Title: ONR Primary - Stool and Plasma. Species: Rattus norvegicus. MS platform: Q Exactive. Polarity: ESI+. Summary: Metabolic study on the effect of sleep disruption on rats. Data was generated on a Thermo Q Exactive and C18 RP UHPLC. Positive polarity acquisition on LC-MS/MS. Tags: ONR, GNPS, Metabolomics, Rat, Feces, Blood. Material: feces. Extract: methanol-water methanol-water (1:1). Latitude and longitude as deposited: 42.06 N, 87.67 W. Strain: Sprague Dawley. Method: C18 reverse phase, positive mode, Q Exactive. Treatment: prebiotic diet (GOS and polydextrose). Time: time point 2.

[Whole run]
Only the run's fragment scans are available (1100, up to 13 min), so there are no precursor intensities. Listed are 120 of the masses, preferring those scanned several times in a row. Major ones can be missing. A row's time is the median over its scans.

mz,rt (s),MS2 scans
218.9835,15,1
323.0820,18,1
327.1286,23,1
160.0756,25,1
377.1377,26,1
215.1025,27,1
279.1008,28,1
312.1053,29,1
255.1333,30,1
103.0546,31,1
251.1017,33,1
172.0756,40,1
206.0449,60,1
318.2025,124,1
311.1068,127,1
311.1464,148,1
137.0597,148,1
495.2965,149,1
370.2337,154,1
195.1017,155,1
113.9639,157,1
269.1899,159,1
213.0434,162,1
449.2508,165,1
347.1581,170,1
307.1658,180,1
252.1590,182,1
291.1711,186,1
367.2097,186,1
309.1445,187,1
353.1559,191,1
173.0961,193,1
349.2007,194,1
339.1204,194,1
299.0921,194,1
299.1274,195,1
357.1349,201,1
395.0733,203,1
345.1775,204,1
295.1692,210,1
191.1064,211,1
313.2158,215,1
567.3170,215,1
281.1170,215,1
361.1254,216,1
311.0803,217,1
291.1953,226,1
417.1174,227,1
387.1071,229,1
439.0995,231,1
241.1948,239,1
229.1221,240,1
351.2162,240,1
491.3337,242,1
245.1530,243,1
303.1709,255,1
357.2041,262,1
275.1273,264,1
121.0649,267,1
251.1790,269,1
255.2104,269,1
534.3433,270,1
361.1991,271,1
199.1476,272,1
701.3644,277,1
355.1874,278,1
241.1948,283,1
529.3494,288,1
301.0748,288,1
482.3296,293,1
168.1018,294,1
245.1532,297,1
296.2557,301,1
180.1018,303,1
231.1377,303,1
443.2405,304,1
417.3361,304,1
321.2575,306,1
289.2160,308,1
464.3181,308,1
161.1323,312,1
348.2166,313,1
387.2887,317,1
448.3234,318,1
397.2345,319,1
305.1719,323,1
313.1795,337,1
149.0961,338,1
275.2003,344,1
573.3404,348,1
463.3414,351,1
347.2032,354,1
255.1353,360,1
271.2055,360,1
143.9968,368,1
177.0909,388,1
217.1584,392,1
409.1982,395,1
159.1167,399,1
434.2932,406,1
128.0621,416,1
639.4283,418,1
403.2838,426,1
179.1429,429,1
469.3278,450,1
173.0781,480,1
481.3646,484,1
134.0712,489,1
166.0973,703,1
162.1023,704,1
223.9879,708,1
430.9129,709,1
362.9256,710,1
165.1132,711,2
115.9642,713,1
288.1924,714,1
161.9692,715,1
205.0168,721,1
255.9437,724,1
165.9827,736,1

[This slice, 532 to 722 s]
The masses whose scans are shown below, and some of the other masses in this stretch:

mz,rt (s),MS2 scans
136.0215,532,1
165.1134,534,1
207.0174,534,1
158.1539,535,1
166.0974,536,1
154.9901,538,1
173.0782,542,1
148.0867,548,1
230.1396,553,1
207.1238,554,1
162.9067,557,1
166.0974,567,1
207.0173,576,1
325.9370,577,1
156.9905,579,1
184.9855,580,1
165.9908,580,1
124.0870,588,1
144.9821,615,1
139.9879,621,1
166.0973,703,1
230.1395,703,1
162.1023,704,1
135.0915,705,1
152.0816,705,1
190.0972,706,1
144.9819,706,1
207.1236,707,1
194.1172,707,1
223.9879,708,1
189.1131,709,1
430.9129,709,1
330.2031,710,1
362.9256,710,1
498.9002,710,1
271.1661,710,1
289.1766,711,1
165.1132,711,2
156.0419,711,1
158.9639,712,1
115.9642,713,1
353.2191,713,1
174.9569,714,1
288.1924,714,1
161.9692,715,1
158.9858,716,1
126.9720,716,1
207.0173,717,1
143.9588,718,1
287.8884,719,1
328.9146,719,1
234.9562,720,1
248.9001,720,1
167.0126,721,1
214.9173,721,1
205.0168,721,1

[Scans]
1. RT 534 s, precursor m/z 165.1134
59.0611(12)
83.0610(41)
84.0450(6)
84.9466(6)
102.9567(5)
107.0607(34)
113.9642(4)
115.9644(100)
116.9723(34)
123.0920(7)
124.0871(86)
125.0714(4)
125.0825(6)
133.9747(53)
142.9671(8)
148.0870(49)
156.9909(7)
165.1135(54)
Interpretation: Tentative composition C8H13N4+.
Peaks:
m/z 165.1135 C8H13N4+ precursor
m/z 148.0870 C8H10N3+ loss of NH3
m/z 125.0825 C5H9N4+ loss of C3H4
m/z 124.0871 C6H10N3+ loss of C2H3N
m/z 123.0920 C7H11N2+ loss of CH2N2
m/z 107.0607 C6H7N2+ loss of C2H6N2
m/z 83.0610 C4H7N2+ loss of C4H6N2
m/z 59.0611 C2H7N2+

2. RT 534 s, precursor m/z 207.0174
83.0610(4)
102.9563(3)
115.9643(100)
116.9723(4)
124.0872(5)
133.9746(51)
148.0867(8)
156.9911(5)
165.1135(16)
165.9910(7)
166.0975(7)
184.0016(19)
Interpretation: No annotation.

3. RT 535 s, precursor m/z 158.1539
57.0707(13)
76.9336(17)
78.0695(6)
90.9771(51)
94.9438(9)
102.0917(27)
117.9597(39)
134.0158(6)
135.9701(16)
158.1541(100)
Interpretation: C9H20NO+; most likely C9H19NO as [M+H]+. No structure assigned.

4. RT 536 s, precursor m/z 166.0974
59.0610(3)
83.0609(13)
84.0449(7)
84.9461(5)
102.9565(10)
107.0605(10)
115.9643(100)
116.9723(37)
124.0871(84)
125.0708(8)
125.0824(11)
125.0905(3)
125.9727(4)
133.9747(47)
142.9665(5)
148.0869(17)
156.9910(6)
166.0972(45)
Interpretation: The ion is C8H12N3O+. This scan alone may not settle the call.

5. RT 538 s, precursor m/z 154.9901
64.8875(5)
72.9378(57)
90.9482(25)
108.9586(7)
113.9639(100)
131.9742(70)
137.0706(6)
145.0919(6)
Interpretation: Likely inorganic or metal-containing ion.

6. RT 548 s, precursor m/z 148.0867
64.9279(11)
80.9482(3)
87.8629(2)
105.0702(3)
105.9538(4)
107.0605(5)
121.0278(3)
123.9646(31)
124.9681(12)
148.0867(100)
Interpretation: Tentative composition C8H10N3+.

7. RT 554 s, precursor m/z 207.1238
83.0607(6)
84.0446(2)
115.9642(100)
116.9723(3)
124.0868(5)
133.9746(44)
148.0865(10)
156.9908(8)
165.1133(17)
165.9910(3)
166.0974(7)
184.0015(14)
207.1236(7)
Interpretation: The ion is C10H15N4O+. This scan alone may not settle the call. Some main peaks are unassigned, so the spectrum may be mixed.

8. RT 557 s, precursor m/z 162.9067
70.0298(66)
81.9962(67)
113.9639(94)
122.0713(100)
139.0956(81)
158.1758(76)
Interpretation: Likely inorganic or metal-containing ion. This scan alone may not settle the call.

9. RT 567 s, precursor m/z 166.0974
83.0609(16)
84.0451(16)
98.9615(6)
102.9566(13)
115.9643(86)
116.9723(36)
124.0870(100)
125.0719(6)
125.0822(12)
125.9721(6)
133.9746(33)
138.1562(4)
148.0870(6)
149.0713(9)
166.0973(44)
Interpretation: The ion is C8H12N3O+. This scan alone may not settle the call.

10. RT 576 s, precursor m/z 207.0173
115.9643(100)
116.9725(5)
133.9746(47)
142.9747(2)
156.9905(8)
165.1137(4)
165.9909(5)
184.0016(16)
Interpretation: Likely inorganic or metal-containing ion. This scan alone may not settle the call.

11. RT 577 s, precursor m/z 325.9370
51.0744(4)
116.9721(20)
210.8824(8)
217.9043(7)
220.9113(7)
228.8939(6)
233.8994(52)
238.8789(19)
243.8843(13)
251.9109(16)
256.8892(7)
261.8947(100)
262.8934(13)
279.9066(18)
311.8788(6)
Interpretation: Likely inorganic or metal-containing ion.

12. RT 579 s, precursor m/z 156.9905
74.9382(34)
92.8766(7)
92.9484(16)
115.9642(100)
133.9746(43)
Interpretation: Likely inorganic or metal-containing ion.

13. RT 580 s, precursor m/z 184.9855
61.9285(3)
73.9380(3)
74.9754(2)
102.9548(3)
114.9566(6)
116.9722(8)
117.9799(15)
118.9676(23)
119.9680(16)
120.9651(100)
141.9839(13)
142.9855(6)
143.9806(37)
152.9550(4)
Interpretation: Likely inorganic or metal-containing ion.

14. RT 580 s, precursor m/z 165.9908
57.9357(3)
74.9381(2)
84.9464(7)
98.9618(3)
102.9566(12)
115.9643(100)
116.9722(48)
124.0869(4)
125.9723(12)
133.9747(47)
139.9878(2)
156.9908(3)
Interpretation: Likely inorganic or metal-containing ion.

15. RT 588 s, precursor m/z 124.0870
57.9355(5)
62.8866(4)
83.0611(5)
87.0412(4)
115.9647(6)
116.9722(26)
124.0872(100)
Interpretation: C6H10N3+; most likely C6H9N3 as [M+H]+. No structure assigned.

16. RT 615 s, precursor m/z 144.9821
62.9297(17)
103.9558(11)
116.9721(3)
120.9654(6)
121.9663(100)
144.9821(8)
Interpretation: Likely inorganic or metal-containing ion.

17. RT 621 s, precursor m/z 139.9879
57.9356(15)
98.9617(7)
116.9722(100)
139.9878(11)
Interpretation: Likely inorganic or metal-containing ion.

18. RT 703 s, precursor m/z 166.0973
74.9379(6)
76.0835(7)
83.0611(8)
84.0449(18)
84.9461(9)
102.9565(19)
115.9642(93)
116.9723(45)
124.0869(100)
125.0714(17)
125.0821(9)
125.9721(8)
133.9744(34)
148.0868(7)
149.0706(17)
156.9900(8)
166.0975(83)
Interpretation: The ion is C8H12N3O+. This scan alone may not settle the call.

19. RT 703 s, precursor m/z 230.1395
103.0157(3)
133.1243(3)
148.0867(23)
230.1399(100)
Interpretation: Tentative composition C12H16N5+.
Peaks:
m/z 230.1399 C12H16N5+ precursor
m/z 148.0867 C8H10N3+ loss of C4H6N2

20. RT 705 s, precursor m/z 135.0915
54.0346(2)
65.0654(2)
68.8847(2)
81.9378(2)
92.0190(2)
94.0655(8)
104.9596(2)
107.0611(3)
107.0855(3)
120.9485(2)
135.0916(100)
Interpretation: Tentative composition C8H11N2+.

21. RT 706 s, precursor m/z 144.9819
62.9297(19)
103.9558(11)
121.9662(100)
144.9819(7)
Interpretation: Likely inorganic or metal-containing ion.

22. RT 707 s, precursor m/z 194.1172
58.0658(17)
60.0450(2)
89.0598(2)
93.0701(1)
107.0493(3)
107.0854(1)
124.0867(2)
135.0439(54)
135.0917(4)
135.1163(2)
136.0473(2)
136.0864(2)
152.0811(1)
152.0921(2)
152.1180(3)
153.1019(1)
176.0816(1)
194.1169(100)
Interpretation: [M]+ of C11H16NO2; best candidate, uncertain: (4-carboxyphenyl)methyl-trimethylazanium, C[N+](C)(C)Cc1ccc(C(=O)O)cc1.
Peaks:
m/z 194.1169 C11H16NO2+ precursor
m/z 135.1163 C10H15+ loss of CHNO2
m/z 135.0439 C8H7O2+ loss of C3H9N
m/z 107.0493 C7H7O+ loss of C4H9NO
m/z 58.0658 C3H8N+
Ranked candidates for C11H16NO2 [M]+:
55% (4-carboxyphenyl)methyl-trimethylazanium, C[N+](C)(C)Cc1ccc(C(=O)O)cc1
6% (3-carboxyphenyl)methyl-trimethylazanium, C[N+](C)(C)Cc1cccc(C(=O)O)c1
39% other

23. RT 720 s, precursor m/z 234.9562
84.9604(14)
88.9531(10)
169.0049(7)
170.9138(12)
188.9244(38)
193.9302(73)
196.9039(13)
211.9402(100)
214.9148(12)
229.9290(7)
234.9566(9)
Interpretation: Likely inorganic or metal-containing ion.

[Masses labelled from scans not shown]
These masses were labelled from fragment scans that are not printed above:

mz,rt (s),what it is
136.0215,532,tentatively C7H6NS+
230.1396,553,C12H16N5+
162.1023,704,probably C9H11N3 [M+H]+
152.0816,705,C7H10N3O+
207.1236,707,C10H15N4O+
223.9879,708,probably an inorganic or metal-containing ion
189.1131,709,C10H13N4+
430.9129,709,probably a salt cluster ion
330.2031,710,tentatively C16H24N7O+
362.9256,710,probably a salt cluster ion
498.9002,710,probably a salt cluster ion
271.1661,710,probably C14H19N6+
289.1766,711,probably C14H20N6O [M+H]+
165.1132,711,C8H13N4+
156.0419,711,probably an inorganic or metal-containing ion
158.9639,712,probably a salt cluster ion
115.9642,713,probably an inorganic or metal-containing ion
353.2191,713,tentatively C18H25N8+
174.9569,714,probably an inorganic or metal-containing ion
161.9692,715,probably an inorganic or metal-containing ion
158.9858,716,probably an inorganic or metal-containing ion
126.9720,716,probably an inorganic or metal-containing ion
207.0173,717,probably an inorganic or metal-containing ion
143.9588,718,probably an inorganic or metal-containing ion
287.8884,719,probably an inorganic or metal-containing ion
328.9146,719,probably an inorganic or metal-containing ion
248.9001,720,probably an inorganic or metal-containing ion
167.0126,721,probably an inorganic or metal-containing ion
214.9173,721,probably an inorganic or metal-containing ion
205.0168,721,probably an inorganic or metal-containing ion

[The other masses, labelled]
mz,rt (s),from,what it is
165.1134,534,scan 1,tentatively C8H13N4+
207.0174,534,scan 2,unknown
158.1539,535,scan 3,probably C9H19NO [M+H]+
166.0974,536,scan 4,probably C8H12N3O+
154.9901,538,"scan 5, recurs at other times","probably an inorganic or metal-containing ion (perhaps background, or a peak's tail)"
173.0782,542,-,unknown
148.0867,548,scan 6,tentatively C8H10N3+
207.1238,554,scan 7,probably C10H15N4O+ (the spectrum may be mixed)
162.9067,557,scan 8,probably an inorganic or metal-containing ion
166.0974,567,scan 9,probably C8H12N3O+
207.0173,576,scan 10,probably an inorganic or metal-containing ion
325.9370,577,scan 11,probably an inorganic or metal-containing ion
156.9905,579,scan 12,probably an inorganic or metal-containing ion
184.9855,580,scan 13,probably an inorganic or metal-containing ion
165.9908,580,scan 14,probably an inorganic or metal-containing ion
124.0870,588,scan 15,probably C6H9N3 [M+H]+
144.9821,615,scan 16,probably an inorganic or metal-containing ion
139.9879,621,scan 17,probably an inorganic or metal-containing ion
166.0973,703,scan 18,probably C8H12N3O+
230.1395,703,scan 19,tentatively C12H16N5+
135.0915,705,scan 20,tentatively C8H11N2+
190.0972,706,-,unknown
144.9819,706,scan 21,probably an inorganic or metal-containing ion
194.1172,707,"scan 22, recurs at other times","tentatively (4-carboxyphenyl)methyl-trimethylazanium, C11H16NO2 [M]+, usually a lab contaminant (perhaps background, or a peak's tail)"
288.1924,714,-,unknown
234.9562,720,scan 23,probably an inorganic or metal-containing ion